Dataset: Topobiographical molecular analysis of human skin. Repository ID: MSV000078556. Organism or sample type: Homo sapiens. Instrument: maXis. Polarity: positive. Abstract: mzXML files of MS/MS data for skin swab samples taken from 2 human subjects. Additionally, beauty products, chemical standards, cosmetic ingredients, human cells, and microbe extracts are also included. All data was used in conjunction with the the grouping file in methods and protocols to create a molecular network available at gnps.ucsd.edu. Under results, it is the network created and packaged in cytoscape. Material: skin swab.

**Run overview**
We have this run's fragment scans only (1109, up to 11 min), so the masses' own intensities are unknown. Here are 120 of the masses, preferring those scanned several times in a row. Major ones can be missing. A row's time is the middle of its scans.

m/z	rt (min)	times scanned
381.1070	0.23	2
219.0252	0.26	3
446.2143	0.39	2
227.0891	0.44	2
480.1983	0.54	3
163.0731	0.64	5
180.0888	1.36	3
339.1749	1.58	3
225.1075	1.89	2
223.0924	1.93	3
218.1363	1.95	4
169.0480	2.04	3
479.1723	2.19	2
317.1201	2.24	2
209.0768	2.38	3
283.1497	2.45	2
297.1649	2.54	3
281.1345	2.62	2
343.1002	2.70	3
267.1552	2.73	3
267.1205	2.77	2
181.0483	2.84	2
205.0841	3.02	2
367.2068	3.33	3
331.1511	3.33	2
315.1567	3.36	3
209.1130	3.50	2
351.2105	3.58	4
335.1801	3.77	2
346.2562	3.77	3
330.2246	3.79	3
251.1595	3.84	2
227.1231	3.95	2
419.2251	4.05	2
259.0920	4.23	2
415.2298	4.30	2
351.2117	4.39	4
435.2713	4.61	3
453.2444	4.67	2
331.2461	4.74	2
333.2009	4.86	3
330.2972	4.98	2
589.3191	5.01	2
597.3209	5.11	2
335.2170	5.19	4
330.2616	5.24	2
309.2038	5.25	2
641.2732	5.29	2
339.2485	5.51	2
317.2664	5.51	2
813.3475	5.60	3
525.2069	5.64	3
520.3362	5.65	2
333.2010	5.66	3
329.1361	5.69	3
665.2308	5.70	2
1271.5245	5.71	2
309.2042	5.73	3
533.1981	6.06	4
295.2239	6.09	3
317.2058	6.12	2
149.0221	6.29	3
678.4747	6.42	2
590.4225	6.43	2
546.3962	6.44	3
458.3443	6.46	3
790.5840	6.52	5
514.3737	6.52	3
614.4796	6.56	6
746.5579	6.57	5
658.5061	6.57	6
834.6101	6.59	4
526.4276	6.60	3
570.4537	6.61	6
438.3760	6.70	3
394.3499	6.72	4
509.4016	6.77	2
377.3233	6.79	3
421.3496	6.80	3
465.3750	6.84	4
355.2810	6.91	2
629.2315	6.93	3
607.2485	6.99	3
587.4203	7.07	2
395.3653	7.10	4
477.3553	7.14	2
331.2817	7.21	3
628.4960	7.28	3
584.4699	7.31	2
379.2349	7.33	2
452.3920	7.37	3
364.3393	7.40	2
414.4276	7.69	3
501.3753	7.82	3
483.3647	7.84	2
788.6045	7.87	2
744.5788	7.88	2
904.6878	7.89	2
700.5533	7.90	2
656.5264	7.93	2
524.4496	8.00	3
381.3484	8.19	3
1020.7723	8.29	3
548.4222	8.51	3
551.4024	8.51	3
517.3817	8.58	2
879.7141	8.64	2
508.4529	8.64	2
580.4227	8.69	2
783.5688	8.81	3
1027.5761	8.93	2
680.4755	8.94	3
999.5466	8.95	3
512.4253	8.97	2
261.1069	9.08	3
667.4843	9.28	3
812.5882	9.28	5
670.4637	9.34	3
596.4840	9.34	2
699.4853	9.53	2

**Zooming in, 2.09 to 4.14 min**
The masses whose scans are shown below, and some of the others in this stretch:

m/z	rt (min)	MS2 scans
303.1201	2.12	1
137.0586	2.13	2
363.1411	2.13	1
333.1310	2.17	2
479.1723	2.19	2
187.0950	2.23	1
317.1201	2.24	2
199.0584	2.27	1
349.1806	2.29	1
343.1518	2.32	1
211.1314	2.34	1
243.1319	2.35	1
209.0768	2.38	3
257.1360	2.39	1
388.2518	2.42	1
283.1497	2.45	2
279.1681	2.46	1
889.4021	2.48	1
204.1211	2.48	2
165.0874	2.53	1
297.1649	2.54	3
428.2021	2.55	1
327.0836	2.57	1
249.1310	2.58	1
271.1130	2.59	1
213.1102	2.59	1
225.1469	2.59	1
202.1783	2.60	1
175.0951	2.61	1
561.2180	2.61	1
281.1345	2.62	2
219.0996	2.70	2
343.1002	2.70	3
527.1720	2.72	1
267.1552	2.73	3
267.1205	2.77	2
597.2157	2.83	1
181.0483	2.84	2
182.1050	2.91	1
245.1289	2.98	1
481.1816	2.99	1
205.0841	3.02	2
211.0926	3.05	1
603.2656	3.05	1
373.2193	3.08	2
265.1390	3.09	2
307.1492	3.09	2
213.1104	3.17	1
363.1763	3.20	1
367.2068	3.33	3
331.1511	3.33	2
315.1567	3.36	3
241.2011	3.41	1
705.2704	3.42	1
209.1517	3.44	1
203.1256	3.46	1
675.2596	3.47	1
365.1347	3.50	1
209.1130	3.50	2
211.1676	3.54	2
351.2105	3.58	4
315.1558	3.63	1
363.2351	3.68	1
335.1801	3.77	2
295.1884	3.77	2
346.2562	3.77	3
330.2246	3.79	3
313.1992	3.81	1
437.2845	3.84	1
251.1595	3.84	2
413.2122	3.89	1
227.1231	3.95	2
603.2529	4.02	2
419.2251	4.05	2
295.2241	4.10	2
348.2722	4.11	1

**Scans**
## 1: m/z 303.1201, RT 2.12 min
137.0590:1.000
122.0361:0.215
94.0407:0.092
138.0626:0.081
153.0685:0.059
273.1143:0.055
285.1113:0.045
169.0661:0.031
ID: Ion C17H19O5+, likely [M+H]+ of C17H18O5; structure open.
Assigned peaks:
137.0590 = C8H9O2+
153.0685 = C12H9+
285.1113 = C17H17O4+ loss of H2O

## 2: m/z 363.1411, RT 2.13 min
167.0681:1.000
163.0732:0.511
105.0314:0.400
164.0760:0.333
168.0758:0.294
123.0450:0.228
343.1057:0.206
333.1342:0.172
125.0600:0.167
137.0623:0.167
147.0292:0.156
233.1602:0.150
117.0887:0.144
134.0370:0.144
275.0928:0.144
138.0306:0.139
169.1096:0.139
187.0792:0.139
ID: Ion formula probably C19H23O7+. A better scan would help confirm this.
Assigned peaks:
105.0314 = C7H5O+
117.0887 = C6H13O2+
123.0450 = C7H7O2+
125.0600 = C7H9O2+
147.0292 = C5H7O5+
163.0732 = C10H11O2+
167.0681 = C9H11O3+
275.0928 = C15H15O5+ loss of C4H8O2
333.1342 = C18H21O6+ loss of CH2O

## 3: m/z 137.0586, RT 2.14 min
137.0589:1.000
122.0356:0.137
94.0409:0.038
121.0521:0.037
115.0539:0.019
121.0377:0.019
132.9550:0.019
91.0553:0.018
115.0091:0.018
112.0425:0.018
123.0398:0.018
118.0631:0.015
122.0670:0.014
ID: Ion formula probably C8H9O2+. A better scan would help confirm this.
Assigned peaks:
91.0553 = C7H7+ loss of CH2O2
137.0589 = precursor

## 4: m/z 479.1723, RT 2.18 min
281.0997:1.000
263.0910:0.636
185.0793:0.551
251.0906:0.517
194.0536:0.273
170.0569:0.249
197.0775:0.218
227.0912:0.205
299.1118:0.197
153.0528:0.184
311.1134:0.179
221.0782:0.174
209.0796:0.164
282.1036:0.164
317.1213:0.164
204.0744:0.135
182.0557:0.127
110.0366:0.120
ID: Likely Kelampayoside A, COc1cc(OC2OC(COC3OCC(O)(CO)C3O)C(O)C(O)C2O)cc(OC)c1OC or a close isomer (C20H30O13, [M+H]+).
Assigned peaks:
153.0528 = C8H9O3+
185.0793 = C9H13O4+
197.0775 = C10H13O4+
209.0796 = C11H13O4+
221.0782 = C12H13O4+
227.0912 = C11H15O5+
251.0906 = C13H15O5+
263.0910 = C14H15O5+
281.0997 = C14H17O6+
299.1118 = C14H19O7+
311.1134 = C15H19O7+
317.1213 = C14H21O8+

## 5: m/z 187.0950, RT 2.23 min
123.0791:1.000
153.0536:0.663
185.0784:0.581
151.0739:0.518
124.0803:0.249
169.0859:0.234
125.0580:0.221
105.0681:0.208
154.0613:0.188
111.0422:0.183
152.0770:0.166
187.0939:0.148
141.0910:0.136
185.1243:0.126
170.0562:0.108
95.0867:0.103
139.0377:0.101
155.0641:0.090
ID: Ion formula probably C9H15O4+. A better scan would help confirm this.
Assigned peaks:
95.0867 = C7H11+ loss of C2H4O4
105.0681 = C8H9+
111.0422 = C6H7O2+ loss of C3H8O2
123.0791 = C8H11O+ loss of CH2O2 + H2O
125.0580 = C7H9O2+ loss of C2H6O2
139.0377 = C7H7O3+
141.0910 = C8H13O2+ loss of CH2O2
151.0739 = C9H11O2+ loss of 2 H2O
153.0536 = C8H9O3+
169.0859 = C9H13O3+ loss of H2O
187.0939 = precursor

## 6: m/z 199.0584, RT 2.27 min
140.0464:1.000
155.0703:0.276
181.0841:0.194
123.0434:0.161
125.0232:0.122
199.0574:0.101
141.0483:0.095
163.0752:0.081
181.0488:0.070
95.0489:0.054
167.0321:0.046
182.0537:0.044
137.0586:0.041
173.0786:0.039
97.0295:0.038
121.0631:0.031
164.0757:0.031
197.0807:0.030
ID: [M+H]+ of C9H10O5; best candidate, uncertain: Syringic acid, COc1cc(C(=O)O)cc(OC)c1O. Likely class: Benzene and substituted derivatives.
Chance of each structure for C9H10O5 [M+H]+:
Syringic acid, COc1cc(C(=O)O)cc(OC)c1O: 0.51
other: 0.49
Assigned peaks:
95.0489 = C6H7O+
123.0434 = C7H7O2+ loss of C2H4O3
125.0232 = C6H5O3+ loss of C3H6O2
137.0586 = C8H9O2+ loss of CH2O3
155.0703 = C8H11O3+ loss of CO2
167.0321 = C8H7O4+ loss of CH4O
181.0488 = C9H9O4+ loss of H2O
199.0574 = precursor

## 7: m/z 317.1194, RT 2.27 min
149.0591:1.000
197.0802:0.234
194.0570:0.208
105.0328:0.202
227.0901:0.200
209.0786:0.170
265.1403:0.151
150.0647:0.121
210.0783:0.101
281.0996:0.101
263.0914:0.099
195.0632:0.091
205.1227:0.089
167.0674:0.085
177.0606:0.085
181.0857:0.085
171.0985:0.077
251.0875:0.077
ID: Ion C14H21O8+, likely [M+H]+ of C14H20O8; structure open. A better scan would help confirm this.
Assigned peaks:
105.0328 = C7H5O+
149.0591 = C9H9O2+
167.0674 = C9H11O3+
181.0857 = C10H13O3+
197.0802 = C10H13O4+
205.1227 = C13H17O2+
209.0786 = C11H13O4+
227.0901 = C11H15O5+ loss of C3H6O3
251.0875 = C13H15O5+
263.0914 = C14H15O5+ loss of 3 H2O
281.0996 = C14H17O6+ loss of 2 H2O

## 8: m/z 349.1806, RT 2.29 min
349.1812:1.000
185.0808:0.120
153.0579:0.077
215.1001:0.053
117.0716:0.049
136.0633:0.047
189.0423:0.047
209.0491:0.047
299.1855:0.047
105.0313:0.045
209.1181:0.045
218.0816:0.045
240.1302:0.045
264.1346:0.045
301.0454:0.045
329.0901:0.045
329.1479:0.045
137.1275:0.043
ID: Ion formula probably C14H30NaO8+. This ion alone may not settle the call.

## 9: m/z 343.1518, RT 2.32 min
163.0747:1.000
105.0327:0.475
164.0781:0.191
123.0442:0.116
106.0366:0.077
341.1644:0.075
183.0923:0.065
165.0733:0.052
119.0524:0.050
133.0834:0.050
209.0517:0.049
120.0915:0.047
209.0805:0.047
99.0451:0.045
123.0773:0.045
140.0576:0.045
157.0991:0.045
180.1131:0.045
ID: [M+H]+ of C20H22O5; best candidate, uncertain: Di(propylene glycol) dibenzoate, CC(COCC(C)OC(=O)c1ccccc1)OC(=O)c1ccccc1. Likely class: Benzene and substituted derivatives.
Chance of each structure for C20H22O5 [M+H]+:
Di(propylene glycol) dibenzoate, CC(COCC(C)OC(=O)c1ccccc1)OC(=O)c1ccccc1: 0.52
2-(2-benzoyloxypropoxy)propyl benzoate, CC(COC(=O)c1ccccc1)OCC(C)OC(=O)c1ccccc1: 0.08
3-(3-benzoyloxypropoxy)propyl benzoate, O=C(OCCCOCCCOC(=O)c1ccccc1)c1ccccc1: 0.07
other: 0.33
Assigned peaks:
99.0451 = C5H7O2+
105.0327 = C7H5O+
123.0442 = C7H7O2+
157.0991 = C12H13+
163.0747 = C10H11O2+
165.0733 = C6H13O5+
209.0805 = C11H13O4+

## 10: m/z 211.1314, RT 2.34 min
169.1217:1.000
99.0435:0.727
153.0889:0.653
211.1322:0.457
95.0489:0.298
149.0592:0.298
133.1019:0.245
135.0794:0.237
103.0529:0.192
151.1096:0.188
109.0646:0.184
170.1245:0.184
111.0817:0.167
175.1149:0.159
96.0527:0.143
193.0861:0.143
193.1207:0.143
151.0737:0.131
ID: Ion formula probably C12H19O3+.
Assigned peaks:
95.0489 = C6H7O+
99.0435 = C5H7O2+
103.0529 = C8H7+
109.0646 = C7H9O+
133.1019 = C10H13+ loss of C2H6O3
135.0794 = C9H11O+ loss of C3H8O2
149.0592 = C9H9O2+
151.0737 = C9H11O2+ loss of C3H8O
151.1096 = C10H15O+ loss of C2H4O2
153.0889 = C9H13O2+ loss of C3H6O
169.1217 = C10H17O2+ loss of C2H2O
193.1207 = C12H17O2+ loss of H2O
211.1322 = precursor

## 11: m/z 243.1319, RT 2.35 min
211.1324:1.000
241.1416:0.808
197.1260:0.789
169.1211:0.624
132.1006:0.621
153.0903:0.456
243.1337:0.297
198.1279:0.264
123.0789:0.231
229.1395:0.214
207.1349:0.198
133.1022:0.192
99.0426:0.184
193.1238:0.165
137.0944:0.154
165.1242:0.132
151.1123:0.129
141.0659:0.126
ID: Ion C11H19N2O4+, likely [M+H]+ of C11H18N2O4; structure open. A better scan would help confirm this.
Chance of each structure for C11H18N2O4 [M+H]+:
Pyroglutamylleucine, CC(C)CC(NC(=O)C1CCC(=O)N1)C(=O)O: 0.31
PyroglutamylIsoleucine, CCC(C)C(NC(=O)C1CCC(=O)N1)C(=O)O: 0.07
other: 0.62
Assigned peaks:
99.0426 = C5H7O2+
123.0789 = C8H11O+
132.1006 = C6H14NO2+
137.0944 = C9H13O+
141.0659 = C6H9N2O2+
151.1123 = C10H15O+ loss of CH4N2O3
153.0903 = C9H13O2+ loss of C2H6N2O2
169.1211 = C10H17O2+ loss of CH2N2O2
197.1260 = C10H17N2O2+ loss of CH2O2
243.1337 = precursor

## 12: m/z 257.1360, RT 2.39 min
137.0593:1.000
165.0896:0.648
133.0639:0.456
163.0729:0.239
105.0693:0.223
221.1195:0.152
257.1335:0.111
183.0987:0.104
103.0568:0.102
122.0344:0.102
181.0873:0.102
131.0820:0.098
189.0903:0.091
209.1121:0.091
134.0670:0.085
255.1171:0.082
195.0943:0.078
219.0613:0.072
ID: Ion formula probably C13H21O5+. A better scan would help confirm this.
Chance of each structure for C13H20O5 [M+H]+:
2-[4-(3-Hydroxypropyl)-2-methoxyphenoxy]-1,3-propanediol, COc1cc(CCCO)ccc1OC(CO)CO: 0.20
1-[4-(3-hydroxypropyl)-2-methoxyphenoxy]propane-1,3-diol, COc1cc(CCCO)ccc1OC(O)CCO: 0.04
other: 0.76
Assigned peaks:
105.0693 = C8H9+
133.0639 = C9H9O+
137.0593 = C8H9O2+
163.0729 = C10H11O2+
165.0896 = C10H13O2+ loss of C3H8O3
183.0987 = C10H15O3+ loss of C3H6O2
189.0903 = C12H13O2+

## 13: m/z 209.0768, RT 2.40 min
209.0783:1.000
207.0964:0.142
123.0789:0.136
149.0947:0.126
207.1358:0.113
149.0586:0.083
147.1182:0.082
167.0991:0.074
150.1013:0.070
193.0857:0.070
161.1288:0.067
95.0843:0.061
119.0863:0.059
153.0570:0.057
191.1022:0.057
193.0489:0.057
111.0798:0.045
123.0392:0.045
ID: Ion formula probably C9H14NaO4+. This ion alone may not settle the call.

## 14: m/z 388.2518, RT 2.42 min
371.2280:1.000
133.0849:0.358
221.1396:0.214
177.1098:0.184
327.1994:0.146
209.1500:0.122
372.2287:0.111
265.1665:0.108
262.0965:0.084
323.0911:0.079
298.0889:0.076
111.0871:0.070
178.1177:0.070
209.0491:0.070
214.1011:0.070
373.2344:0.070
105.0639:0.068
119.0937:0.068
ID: Likely Octaethylene glycol, OCCOCCOCCOCCOCCOCCOCCOCCO (C16H34O9, [M+NH4]+). A better scan would help confirm this.
Chance of each structure for C16H34O9 [M+NH4]+:
Octaethylene glycol, OCCOCCOCCOCCOCCOCCOCCOCCO: 0.80
other: 0.20
Assigned peaks:
133.0849 = C6H13O3+ (*CCOCCOCCO)
177.1098 = C8H17O4+ (*CCOCCOCCOCCO)
209.1500 = C13H21O2+
327.1994 = C14H31O8+ (*OCCOCCOCCOCCOCCOCCOCCO)
371.2280 = C16H35O9+ loss of NH3

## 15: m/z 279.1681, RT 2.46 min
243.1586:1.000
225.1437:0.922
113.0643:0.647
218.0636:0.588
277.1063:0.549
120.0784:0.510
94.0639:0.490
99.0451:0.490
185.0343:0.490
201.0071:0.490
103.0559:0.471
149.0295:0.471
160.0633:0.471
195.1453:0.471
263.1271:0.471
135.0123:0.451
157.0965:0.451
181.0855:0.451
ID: Ion formula probably C15H23N2O3+. A better scan would help confirm this. Some main peaks are unassigned, so the spectrum may be mixed.

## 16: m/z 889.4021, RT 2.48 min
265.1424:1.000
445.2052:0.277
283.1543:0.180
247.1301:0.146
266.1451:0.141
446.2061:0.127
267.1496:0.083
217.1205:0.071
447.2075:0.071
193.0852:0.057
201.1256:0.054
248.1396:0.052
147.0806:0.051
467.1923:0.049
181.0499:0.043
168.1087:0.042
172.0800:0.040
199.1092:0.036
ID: Ion formula probably C42H65O20+.
Assigned peaks:
147.0806 = C10H11O+
181.0499 = C9H9O4+
193.0852 = C11H13O3+
201.1256 = C14H17O+
217.1205 = C14H17O2+
247.1301 = C15H19O3+
265.1424 = C15H21O4+
283.1543 = C15H23O5+
445.2052 = C21H33O10+

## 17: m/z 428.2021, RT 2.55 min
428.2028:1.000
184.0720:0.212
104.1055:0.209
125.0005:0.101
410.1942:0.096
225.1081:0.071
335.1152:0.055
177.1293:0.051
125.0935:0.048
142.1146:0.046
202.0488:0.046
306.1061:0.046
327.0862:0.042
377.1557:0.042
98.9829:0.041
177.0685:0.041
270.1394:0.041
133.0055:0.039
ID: Tentatively the lipid LPC 9:1;O2 (C17H34NO9P, [M+H]+). A better scan would help confirm this.
Assigned peaks:
98.9829 = H4O4P+
104.1055 = C5H14NO+
125.0005 = C2H6O4P+
125.0935 = C8H13O+
133.0055 = C4H6O3P+
184.0720 = C5H15NO4P+
410.1942 = C17H33NO8P+ loss of H2O
428.2028 = precursor

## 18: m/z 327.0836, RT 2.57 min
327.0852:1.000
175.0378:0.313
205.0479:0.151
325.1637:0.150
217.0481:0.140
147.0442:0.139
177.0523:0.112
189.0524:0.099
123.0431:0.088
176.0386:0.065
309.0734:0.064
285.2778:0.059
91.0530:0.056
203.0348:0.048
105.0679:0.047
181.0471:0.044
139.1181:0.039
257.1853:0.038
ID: Ion formula probably C18H15O6+. A better scan would help confirm this.
Assigned peaks:
91.0530 = C7H7+
105.0679 = C8H9+
123.0431 = C7H7O2+
147.0442 = C9H7O2+
175.0378 = C10H7O3+
177.0523 = C10H9O3+
181.0471 = C9H9O4+
189.0524 = C11H9O3+
203.0348 = C11H7O4+
205.0479 = C11H9O4+
217.0481 = C12H9O4+
309.0734 = C18H13O5+ loss of H2O
327.0852 = precursor

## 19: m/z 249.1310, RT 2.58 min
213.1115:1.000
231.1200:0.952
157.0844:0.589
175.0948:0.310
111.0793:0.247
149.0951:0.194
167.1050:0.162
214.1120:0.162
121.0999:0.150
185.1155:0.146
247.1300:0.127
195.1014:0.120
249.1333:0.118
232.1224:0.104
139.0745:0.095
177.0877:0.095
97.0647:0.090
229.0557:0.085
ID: Tentatively the lipid MG 8:1;O2 (C11H20O6, [M+H]+). A better scan would help confirm this.
Assigned peaks:
97.0647 = C6H9O+
111.0793 = C7H11O+
121.0999 = C9H13+
139.0745 = C8H11O2+
149.0951 = C10H13O+
157.0844 = C8H13O3+ loss of C3H8O3
167.1050 = C10H15O2+
175.0948 = C8H15O4+ loss of C3H6O2
185.1155 = C10H17O3+ loss of CH2O2 + H2O
195.1014 = C11H15O3+ loss of 3 H2O
213.1115 = C11H17O4+ loss of 2 H2O
231.1200 = C11H19O5+ loss of H2O

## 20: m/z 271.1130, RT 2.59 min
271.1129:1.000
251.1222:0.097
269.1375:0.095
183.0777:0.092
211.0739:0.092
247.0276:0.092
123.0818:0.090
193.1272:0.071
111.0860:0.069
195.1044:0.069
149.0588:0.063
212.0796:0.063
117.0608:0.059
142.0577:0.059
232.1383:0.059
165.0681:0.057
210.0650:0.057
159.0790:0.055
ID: Comes out with scan 19, and together they fit one molecule, C11H20O6, as [M+H]+ there and [M+Na]+ here. So this ion is probably C11H20NaO6+.

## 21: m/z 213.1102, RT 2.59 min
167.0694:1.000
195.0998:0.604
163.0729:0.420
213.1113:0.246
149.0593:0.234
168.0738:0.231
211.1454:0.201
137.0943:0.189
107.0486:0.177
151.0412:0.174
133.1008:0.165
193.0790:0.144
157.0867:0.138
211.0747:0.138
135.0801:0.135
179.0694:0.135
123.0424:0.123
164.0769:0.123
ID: Ion formula probably C11H17O4+.
Assigned peaks:
107.0486 = C7H7O+
123.0424 = C7H7O2+ loss of C4H10O2
133.1008 = C10H13+ loss of CH4O4
135.0801 = C9H11O+ loss of C2H6O3
137.0943 = C9H13O+ loss of C2H4O3
149.0593 = C9H9O2+
157.0867 = C8H13O3+ loss of C3H4O
163.0729 = C10H11O2+
167.0694 = C9H11O3+ loss of C2H6O
179.0694 = C10H11O3+
195.0998 = C11H15O3+ loss of H2O
213.1113 = precursor

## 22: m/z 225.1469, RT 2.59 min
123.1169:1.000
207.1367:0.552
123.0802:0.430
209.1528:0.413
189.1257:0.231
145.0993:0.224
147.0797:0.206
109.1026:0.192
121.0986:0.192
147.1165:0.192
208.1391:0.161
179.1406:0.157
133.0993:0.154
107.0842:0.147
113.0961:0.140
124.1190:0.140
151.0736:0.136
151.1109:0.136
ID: Ion C13H21O3+, likely [M+H]+ of C13H20O3; structure open.
Assigned peaks:
107.0842 = C8H11+
113.0961 = C7H13O+
121.0986 = C9H13+
123.0802 = C8H11O+
123.1169 = C9H15+
133.0993 = C10H13+ loss of C3H8O3
145.0993 = C11H13+
147.0797 = C10H11O+
147.1165 = C11H15+ loss of C2H6O3
151.0736 = C9H11O2+ loss of C4H10O
151.1109 = C10H15O+ loss of C3H6O2
179.1406 = C12H19O+ loss of CH2O2
189.1257 = C13H17O+ loss of 2 H2O
207.1367 = C13H19O2+ loss of H2O

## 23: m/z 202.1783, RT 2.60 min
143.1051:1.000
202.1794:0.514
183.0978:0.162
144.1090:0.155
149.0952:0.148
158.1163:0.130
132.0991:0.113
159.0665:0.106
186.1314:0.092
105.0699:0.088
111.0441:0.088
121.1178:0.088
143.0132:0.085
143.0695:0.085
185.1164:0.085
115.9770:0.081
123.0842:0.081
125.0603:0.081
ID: Ion formula probably C11H24NO2+. A better scan would help confirm this.
Assigned peaks:
105.0699 = C8H9+
143.1051 = C8H15O2+ loss of C3H9N
158.1163 = C8H16NO2+ loss of C3H8
202.1794 = precursor

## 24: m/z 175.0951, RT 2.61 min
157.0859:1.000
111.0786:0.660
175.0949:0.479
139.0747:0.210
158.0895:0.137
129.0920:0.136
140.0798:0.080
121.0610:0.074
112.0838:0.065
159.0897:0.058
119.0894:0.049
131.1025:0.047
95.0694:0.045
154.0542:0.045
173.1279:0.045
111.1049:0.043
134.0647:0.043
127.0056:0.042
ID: Ion C8H15O4+, likely [M+H]+ of C8H14O4; structure open. A better scan would help confirm this.
Chance of each structure for C8H14O4 [M+H]+:
Suberic acid, O=C(O)CCCCCCC(=O)O: 0.25
other: 0.75
Assigned peaks:
111.0786 = C7H11O+ loss of CH2O2 + H2O
129.0920 = C7H13O2+ loss of CH2O2
139.0747 = C8H11O2+ loss of 2 H2O
157.0859 = C8H13O3+ loss of H2O
175.0949 = precursor

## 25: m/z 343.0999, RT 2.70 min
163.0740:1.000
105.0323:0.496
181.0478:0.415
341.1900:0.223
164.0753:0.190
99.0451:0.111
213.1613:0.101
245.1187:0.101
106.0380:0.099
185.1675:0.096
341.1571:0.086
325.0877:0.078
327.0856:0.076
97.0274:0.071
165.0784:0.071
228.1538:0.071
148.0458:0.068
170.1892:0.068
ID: Ion C15H19O9+, likely [M+H-H2O]+ of C15H20O10; structure open. A better scan would help confirm this.
Chance of each structure for C15H20O10 [M+H-H2O]+:
COc1cc(C(=O)OCC2OC(O)C(O)C(O)C2O)cc(OC)c1O: 0.30
Benzoic acid + 1O, 2MeO, O-Hex, COc1cc(C(=O)OC2OC(CO)C(O)C(O)C2O)cc(OC)c1O: 0.06
other: 0.64
Assigned peaks:
97.0274 = C5H5O2+
99.0451 = C5H7O2+
105.0323 = C7H5O+
163.0740 = C10H11O2+
181.0478 = C9H9O4+
325.0877 = C15H17O8+ loss of H2O

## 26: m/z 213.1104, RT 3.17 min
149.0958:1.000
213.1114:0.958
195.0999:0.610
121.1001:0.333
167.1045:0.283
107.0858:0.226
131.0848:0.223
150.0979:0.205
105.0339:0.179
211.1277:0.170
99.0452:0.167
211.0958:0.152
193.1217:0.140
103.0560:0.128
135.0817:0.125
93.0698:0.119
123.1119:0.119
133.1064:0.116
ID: Ion formula probably C11H17O4+.
Assigned peaks:
93.0698 = C7H9+
99.0452 = C5H7O2+
105.0339 = C7H5O+
107.0858 = C8H11+
121.1001 = C9H13+ loss of C2H4O4
131.0848 = C10H11+
149.0958 = C10H13O+ loss of CH2O2 + H2O
167.1045 = C10H15O2+ loss of CH2O2
195.0999 = C11H15O3+ loss of H2O
213.1114 = precursor

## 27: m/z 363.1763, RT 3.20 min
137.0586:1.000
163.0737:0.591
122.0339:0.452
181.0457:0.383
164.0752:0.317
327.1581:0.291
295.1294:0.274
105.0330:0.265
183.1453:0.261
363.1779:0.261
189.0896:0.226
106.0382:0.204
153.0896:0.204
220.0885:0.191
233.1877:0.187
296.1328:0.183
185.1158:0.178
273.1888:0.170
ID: Tentatively Secoisolariciresinol, COc1cc(CC(CO)C(CO)Cc2ccc(O)c(OC)c2)ccc1O or a related isomer (C20H26O6, [M+H]+). A better scan would help confirm this.
Chance of each structure for C20H26O6 [M+H]+:
Secoisolariciresinol, COc1cc(CC(CO)C(CO)Cc2ccc(O)c(OC)c2)ccc1O: 0.25
Tetrahydrodehydrodiconiferyl alcohol, COc1cc(CC(CO)c2cc(CCCO)cc(OC)c2O)ccc1O: 0.09
COc1cc(CC(CO)C(CO)Cc2ccc(O)c(CO)c2)ccc1O: 0.06
other: 0.60
Assigned peaks:
105.0330 = C7H5O+
137.0586 = C8H9O2+
153.0896 = C9H13O2+
163.0737 = C10H11O2+
185.1158 = C10H17O3+
189.0896 = C12H13O2+
233.1877 = C16H25O+
295.1294 = C19H19O3+
327.1581 = C20H23O4+ loss of 2 H2O
363.1779 = precursor

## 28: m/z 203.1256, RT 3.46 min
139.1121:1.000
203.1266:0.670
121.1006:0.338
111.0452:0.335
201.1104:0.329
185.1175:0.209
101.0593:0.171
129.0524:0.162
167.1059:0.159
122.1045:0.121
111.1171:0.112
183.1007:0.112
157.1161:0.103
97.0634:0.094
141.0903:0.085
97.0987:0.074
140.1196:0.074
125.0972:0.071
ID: Ion formula probably C10H19O4+.
Assigned peaks:
97.0634 = C6H9O+
97.0987 = C7H13+
101.0593 = C5H9O2+
111.0452 = C6H7O2+
111.1171 = C8H15+ loss of C2H4O4
121.1006 = C9H13+
125.0972 = C8H13O+ loss of C2H6O3
129.0524 = C6H9O3+ loss of C4H10O
139.1121 = C9H15O+ loss of CH2O2 + H2O
141.0903 = C8H13O2+ loss of C2H6O2
167.1059 = C10H15O2+ loss of 2 H2O
185.1175 = C10H17O3+ loss of H2O
203.1266 = precursor

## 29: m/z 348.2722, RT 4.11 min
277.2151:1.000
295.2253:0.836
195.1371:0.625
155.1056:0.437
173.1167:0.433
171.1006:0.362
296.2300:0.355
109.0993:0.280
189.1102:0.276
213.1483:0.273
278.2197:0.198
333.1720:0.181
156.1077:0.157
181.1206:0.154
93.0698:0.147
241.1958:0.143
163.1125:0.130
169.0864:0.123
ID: Ion formula probably C18H38NO5+.
Assigned peaks:
93.0698 = C7H9+
109.0993 = C8H13+
155.1056 = C9H15O2+
163.1125 = C11H15O+
169.0864 = C9H13O3+
171.1006 = C9H15O3+
173.1167 = C9H17O3+
181.1206 = C11H17O2+
189.1102 = C9H17O4+
277.2151 = C18H29O2+
295.2253 = C18H31O3+ loss of 2 H2O + NH3

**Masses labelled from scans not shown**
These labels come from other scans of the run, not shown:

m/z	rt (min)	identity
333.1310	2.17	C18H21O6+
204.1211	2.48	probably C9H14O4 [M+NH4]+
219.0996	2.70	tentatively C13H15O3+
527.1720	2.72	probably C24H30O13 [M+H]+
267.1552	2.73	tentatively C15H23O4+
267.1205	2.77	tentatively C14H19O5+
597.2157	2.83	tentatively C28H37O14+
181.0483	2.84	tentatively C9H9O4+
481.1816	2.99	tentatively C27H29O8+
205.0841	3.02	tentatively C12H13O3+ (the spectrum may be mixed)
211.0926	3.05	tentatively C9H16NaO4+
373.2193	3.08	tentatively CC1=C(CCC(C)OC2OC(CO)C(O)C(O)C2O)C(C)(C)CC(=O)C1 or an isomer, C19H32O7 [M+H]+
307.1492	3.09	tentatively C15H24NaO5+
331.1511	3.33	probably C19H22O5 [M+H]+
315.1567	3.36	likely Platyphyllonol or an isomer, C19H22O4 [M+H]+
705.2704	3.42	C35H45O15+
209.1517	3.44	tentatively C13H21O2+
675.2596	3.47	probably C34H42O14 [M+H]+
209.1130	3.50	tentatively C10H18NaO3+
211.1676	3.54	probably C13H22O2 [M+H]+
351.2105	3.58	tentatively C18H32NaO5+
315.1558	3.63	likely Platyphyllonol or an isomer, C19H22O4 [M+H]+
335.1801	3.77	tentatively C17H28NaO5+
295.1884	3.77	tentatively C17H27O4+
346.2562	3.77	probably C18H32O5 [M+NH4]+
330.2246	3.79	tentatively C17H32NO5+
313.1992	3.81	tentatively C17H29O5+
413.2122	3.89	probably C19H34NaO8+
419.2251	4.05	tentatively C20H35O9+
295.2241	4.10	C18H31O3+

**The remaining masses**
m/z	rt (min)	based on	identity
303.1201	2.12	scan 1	probably C17H18O5 [M+H]+
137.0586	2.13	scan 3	tentatively C8H9O2+
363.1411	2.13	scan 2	tentatively C19H23O7+
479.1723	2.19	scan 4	likely Kelampayoside A or an isomer, C20H30O13 [M+H]+
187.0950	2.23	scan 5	tentatively C9H15O4+
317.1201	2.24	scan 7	probably C14H20O8 [M+H]+
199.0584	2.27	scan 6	tentatively Syringic acid, C9H10O5 [M+H]+
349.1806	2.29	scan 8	tentatively C14H30NaO8+
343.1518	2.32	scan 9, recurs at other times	tentatively Di(propylene glycol) dibenzoate, C20H22O5 [M+H]+, usually a lab contaminant (perhaps background, or a peak's tail)
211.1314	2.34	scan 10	tentatively C12H19O3+
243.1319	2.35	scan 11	probably C11H18N2O4 [M+H]+
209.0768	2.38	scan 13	tentatively C9H14NaO4+
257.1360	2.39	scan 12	tentatively C13H21O5+
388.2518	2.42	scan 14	likely Octaethylene glycol, C16H34O9 [M+NH4]+, usually a lab contaminant
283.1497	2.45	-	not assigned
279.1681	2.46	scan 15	tentatively C15H23N2O3+ (the spectrum may be mixed)
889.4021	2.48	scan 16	tentatively C42H65O20+
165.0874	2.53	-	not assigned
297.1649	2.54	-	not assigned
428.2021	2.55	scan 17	tentatively LPC 9:1;O2, C17H34NO9P [M+H]+
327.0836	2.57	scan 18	tentatively C18H15O6+
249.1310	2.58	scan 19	tentatively MG 8:1;O2, C11H20O6 [M+H]+
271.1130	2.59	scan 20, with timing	probably [M+Na]+ of the molecule that gives 249.1310 (tentatively MG 8:1;O2)
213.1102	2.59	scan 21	tentatively C11H17O4+
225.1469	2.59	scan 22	probably C13H20O3 [M+H]+
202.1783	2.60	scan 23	tentatively C11H24NO2+
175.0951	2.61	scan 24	probably C8H14O4 [M+H]+
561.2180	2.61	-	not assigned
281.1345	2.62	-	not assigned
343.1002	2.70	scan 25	probably C15H20O10 [M+H-H2O]+
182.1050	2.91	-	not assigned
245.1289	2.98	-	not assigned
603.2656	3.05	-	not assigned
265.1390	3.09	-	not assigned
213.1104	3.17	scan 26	tentatively C11H17O4+
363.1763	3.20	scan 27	tentatively Secoisolariciresinol or an isomer, C20H26O6 [M+H]+
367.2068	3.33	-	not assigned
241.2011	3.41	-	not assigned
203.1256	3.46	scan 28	tentatively C10H19O4+
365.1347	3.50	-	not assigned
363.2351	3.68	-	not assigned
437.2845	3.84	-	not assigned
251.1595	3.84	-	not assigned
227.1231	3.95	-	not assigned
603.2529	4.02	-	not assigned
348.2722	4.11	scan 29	tentatively C18H38NO5+

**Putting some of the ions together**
- At 2.58 min, 2 masses probably come from one molecule, tentatively MG 8:1;O2 (C11H20O6): 249.1310 [M+H]+ and 271.1130 [M+Na]+.